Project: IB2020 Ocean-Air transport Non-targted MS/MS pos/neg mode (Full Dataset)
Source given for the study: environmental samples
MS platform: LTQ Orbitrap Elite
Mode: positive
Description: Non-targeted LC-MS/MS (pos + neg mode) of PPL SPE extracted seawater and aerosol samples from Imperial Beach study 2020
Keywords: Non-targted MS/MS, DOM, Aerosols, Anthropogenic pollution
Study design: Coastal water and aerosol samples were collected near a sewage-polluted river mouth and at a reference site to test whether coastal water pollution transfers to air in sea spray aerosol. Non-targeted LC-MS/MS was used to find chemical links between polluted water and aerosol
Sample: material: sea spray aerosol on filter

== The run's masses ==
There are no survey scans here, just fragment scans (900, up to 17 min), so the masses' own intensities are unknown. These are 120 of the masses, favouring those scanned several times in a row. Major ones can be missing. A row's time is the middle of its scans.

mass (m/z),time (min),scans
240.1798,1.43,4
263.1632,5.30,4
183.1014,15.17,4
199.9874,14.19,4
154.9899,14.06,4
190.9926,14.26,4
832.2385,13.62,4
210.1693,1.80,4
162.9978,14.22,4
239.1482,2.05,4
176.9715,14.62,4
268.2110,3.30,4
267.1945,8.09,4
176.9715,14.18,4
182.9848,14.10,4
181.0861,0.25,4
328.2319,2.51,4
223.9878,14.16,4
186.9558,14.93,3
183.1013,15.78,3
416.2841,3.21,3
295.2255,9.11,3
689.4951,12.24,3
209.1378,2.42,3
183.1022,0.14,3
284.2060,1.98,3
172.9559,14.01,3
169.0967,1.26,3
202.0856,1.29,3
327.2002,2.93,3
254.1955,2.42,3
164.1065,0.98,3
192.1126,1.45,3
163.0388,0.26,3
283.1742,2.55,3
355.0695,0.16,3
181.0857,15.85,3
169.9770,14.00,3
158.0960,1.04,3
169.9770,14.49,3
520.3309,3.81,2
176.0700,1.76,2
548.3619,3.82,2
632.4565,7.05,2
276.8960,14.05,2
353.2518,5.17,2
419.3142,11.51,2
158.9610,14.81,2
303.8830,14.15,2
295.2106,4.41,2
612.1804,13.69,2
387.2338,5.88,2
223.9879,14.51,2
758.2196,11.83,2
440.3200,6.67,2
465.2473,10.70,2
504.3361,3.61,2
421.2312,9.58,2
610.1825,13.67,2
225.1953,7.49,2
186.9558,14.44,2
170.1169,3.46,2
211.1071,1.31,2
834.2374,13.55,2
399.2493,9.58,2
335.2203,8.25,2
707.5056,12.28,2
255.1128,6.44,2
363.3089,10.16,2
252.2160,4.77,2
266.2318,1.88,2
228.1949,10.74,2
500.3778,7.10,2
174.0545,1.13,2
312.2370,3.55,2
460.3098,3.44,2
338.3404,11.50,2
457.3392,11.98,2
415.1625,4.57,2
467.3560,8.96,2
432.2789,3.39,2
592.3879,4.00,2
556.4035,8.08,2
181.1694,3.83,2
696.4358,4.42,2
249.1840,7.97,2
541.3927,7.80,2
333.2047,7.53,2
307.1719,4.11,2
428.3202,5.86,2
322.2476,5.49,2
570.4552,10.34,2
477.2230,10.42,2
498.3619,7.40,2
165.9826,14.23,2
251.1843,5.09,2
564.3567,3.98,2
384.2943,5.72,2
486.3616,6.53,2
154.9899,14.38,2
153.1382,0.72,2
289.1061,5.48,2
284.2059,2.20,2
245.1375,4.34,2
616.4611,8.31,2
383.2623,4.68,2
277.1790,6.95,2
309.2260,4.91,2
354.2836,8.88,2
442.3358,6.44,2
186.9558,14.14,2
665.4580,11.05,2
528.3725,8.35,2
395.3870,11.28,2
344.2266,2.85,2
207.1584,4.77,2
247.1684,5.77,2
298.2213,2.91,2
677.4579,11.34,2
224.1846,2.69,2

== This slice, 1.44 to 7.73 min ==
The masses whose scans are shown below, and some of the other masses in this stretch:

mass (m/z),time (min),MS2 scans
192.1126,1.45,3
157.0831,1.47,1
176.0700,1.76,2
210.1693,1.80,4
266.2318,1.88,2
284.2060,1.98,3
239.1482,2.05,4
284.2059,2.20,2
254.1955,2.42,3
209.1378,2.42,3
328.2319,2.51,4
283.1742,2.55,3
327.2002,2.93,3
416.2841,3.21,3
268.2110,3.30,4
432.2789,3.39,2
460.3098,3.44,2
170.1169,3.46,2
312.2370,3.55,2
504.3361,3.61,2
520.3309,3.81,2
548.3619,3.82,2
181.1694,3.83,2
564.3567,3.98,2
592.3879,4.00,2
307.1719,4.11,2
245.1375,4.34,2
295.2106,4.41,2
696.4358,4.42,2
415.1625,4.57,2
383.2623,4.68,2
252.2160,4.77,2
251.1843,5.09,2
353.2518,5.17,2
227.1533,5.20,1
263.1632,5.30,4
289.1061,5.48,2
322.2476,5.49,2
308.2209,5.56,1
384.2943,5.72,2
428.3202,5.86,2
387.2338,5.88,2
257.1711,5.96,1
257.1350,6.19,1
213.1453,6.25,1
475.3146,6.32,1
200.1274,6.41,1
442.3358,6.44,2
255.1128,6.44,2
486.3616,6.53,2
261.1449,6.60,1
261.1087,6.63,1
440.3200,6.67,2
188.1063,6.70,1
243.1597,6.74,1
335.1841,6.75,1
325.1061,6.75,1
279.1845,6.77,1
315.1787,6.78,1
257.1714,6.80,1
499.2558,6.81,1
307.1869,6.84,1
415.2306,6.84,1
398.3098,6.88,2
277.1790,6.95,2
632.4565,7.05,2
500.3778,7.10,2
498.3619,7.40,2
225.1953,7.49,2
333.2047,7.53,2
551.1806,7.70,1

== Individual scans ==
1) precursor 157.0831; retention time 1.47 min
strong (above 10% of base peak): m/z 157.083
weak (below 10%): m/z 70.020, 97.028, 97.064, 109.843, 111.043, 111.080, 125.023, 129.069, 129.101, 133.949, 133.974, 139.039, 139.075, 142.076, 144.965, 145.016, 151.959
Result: Small ions: 111.043 C6H7O2+, 97.028 C5H5O2+. Formula: undetermined. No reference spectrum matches.

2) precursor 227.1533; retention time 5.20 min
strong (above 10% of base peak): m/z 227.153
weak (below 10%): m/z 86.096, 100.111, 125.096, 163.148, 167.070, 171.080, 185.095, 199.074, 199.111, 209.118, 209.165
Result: Small ions: 163.148 C12H19+, 86.096 C5H12N+. Formula: undetermined. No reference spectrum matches.

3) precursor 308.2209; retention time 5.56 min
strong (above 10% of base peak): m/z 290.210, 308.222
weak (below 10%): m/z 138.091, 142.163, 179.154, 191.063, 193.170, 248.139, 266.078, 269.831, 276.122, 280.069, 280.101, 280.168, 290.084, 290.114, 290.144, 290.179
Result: C18H30NO3+; most likely C18H29NO3 as [M+H]+. No structure assigned. (p = 0.85).
Ranked candidates for C18H29NO3 [M+H]+:
  O=C(O)CC1(CN2CC3(CCCCC3)CC2=O)CCCCC1 0.38
  not listed 0.62
Peaks:
  308.222 precursor
  290.210 C18H28NO2+ (H2O lost)
  138.091 C8H12NO+

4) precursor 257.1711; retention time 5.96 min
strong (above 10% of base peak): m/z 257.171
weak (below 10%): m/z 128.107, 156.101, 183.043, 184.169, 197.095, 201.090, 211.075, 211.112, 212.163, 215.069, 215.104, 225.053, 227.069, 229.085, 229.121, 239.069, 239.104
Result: Formula: undetermined. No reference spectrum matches.

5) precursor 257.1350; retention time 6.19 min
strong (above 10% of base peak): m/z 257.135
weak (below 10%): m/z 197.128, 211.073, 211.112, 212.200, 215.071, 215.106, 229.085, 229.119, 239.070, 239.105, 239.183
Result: Composition C11H22NaO5+; not identified further. This ion alone may not settle the call.

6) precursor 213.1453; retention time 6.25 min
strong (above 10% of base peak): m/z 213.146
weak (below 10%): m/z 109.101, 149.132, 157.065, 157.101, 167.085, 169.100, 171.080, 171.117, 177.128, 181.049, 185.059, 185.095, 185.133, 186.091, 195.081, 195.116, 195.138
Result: Formula: undetermined. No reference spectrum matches.

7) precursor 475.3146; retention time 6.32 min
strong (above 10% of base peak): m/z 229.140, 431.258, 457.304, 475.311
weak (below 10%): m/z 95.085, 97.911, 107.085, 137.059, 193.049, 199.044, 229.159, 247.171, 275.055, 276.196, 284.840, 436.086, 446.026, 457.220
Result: Precursor loses H2O to 457.304. Small ions: 137.059 C8H9O2+, 107.085 C8H11+, 95.085 C7H11+. Formula: undetermined. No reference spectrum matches.

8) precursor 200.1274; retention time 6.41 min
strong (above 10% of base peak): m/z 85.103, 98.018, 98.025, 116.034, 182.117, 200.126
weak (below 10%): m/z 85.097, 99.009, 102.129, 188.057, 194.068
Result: C10H18NO3+; most likely C10H17NO3 as [M+H]+. No structure assigned.

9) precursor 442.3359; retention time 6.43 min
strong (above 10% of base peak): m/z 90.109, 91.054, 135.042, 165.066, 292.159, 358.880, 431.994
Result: Composition C21H48NO8+; not identified further. This scan alone may not settle the call.

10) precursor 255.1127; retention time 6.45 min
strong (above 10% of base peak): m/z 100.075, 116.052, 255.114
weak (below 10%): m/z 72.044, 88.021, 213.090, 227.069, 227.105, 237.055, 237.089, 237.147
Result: [M+Na]+ of C10H20N2O2S; best candidate, uncertain: diethylcarbamothioyl N,N-diethylcarbamate, CCN(CC)C(=O)OC(=S)N(CC)CC. (p = 0.57).
Peaks:
  255.114 precursor
  116.052 C5H10NS+
  100.075 C5H10NO+
  88.021 C3H6NS+
  72.044 C3H6NO+

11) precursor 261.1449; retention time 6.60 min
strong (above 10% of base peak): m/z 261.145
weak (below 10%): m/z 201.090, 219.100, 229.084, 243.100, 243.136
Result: Composition C14H22NaO3+; not identified further. This ion alone may not settle the call.

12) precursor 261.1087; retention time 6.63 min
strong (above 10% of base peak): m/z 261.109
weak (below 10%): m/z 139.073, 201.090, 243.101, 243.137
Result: Best ion formula, uncertain: C13H18NaO4+. This scan alone may not settle the call.

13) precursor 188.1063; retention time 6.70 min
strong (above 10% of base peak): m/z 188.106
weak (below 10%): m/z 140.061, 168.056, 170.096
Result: Best ion formula, uncertain: C12H14NO+.

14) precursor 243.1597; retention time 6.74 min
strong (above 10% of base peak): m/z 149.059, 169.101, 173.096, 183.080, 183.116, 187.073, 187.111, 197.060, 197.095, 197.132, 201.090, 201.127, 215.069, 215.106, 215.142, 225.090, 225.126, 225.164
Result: Small ions: 169.101 C13H13+. Formula: undetermined. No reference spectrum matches.

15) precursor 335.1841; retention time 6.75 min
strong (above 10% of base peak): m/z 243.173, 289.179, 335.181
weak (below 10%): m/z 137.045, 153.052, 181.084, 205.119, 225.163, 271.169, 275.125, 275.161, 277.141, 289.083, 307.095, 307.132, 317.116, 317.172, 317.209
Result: Precursor loses CH2O2 to 289.179, CH2O2 + H2O to 271.169. Candidate ion formulas, none certain: C19H27O5+ 0.94. Top candidate: [M+H]+ of C19H26O5. If C19H27O5+: assigned product ions: 289.179 C18H25O3+, 271.169 C18H23O2+, 243.173 C17H23O+, 225.163 C17H21+. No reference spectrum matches.

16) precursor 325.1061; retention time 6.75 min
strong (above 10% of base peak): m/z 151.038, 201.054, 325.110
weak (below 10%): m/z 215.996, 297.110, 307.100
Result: C19H17O5+; most likely C19H16O5 as [M+H]+. No structure assigned. (p = 0.75).
Peaks:
  201.054 C12H9O3+
  151.038 C8H7O3+

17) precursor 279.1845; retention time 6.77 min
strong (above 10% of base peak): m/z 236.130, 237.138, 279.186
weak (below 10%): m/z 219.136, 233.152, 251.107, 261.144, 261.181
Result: Precursor loses C3H6 to 237.138. Candidate ion formulas, none certain: C19H23N2+ 0.90. Top candidate: [M+H]+ of C19H22N2. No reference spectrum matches.

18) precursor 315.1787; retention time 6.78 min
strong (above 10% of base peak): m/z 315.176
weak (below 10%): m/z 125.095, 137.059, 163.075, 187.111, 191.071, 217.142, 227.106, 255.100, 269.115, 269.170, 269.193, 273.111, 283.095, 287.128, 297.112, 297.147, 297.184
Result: Small ions: 125.095 C8H13O+. Formula: undetermined. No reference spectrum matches.

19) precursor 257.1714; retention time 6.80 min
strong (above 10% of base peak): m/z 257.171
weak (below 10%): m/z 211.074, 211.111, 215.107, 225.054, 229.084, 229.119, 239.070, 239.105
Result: Composition C12H26NaO4+; not identified further. This ion alone may not settle the call.

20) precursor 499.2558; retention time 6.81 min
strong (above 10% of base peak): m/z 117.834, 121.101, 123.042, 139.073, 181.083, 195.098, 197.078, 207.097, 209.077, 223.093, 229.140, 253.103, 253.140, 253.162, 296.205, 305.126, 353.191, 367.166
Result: Small ions: 121.101 C9H13+. Formula: undetermined. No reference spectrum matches.

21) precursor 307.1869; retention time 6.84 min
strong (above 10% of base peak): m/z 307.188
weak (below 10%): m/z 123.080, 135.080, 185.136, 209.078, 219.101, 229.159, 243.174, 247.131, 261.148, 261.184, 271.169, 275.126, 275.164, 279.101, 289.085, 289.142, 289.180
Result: Best ion formula, uncertain: C16H28NaO4+. This scan alone may not settle the call.

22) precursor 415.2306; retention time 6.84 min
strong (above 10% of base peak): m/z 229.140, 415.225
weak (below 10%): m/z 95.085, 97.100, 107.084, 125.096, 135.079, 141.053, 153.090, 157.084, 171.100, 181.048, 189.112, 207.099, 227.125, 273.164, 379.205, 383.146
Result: Small ions: 125.096 C8H13O+, 95.085 C7H11+. Formula: undetermined. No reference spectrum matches.

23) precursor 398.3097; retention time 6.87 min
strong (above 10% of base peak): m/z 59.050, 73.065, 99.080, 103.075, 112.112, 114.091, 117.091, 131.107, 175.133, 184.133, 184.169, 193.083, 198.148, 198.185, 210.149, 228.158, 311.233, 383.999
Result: Composition C19H44NO7+; not identified further. (p = 0.91). Likely class: Organooxygen compounds. This scan alone may not settle the call.
Peaks:
  210.149 C12H20NO2+
  198.148 C11H20NO2+
  184.169 C11H22NO+
  184.133 C10H18NO2+
  175.133 C9H19O3+
  117.091 C6H13O2+
  103.075 C5H11O2+
  99.080 C6H11O+
  73.065 C4H9O+
  59.050 C3H7O+

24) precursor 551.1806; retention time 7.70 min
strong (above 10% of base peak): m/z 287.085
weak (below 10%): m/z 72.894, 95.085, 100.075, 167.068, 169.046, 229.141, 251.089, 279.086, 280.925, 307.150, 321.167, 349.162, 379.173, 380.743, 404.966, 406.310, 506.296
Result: Candidate ion formulas, none certain: C27H32N2NaO7S+ 0.14. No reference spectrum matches.

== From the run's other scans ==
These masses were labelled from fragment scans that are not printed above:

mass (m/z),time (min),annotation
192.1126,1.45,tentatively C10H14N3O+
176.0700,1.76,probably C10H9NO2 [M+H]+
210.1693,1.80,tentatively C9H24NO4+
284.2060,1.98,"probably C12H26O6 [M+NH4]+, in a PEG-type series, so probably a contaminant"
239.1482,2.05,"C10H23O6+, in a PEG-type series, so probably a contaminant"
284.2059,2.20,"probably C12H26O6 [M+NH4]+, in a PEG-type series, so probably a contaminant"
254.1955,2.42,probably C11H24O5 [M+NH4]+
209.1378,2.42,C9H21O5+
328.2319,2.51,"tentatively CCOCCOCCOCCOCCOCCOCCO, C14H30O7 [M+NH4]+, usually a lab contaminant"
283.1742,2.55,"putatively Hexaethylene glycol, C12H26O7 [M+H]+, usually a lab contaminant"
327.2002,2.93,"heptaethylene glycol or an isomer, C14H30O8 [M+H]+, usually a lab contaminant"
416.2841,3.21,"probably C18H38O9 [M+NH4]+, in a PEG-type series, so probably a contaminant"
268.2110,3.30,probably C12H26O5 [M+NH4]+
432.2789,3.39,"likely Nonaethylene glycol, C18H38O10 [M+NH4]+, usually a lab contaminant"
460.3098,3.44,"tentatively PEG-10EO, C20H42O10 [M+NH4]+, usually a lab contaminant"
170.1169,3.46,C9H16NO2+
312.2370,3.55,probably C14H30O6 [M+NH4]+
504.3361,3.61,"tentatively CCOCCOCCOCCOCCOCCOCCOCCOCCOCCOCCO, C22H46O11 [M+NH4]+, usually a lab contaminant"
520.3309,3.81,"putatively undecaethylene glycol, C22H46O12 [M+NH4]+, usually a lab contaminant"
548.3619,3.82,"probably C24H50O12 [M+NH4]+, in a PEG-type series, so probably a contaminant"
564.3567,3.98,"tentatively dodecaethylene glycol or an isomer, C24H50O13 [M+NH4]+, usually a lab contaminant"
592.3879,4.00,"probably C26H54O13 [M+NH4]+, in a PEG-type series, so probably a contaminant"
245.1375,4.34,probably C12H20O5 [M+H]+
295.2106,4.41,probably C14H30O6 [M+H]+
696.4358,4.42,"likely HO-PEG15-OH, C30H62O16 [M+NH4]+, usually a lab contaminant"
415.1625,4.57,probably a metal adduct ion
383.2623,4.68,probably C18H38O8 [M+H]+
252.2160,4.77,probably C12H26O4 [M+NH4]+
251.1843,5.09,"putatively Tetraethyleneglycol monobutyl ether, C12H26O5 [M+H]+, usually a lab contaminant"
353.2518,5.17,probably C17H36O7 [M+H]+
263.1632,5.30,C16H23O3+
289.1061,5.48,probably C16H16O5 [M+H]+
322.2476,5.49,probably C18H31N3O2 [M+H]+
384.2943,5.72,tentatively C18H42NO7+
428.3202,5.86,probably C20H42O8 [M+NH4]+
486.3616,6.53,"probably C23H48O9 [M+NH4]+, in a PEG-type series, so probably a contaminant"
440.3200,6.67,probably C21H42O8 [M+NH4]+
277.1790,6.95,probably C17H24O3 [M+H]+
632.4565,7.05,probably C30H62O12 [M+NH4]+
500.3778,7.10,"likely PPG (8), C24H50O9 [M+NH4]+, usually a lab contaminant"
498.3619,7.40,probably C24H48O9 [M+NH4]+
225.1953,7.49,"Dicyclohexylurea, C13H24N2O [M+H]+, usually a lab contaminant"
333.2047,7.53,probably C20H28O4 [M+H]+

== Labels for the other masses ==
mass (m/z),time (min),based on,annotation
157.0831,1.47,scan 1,no label
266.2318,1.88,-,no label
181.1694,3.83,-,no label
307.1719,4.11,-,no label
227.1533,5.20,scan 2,no label
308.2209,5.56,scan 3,probably C18H29NO3 [M+H]+
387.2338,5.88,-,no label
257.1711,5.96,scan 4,no label
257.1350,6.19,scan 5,probably C11H22NaO5+
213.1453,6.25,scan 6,no label
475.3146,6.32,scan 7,no label
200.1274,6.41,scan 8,probably C10H17NO3 [M+H]+
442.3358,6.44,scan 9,"probably C21H48NO8+, in a PEG-type series, so probably a contaminant"
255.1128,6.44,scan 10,"tentatively diethylcarbamothioyl N,N-diethylcarbamate, C10H20N2O2S [M+Na]+"
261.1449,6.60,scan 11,probably C14H22NaO3+
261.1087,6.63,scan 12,tentatively C13H18NaO4+
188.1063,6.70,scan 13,tentatively C12H14NO+
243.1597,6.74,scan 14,no label
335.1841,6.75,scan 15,no label
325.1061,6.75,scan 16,probably C19H16O5 [M+H]+
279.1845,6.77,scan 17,no label
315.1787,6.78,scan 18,no label
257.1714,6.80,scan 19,probably C12H26NaO4+
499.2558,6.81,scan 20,no label
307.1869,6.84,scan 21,tentatively C16H28NaO4+
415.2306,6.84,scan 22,no label
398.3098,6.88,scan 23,"probably C19H44NO7+, in a PEG-type series, so probably a contaminant"
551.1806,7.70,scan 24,no label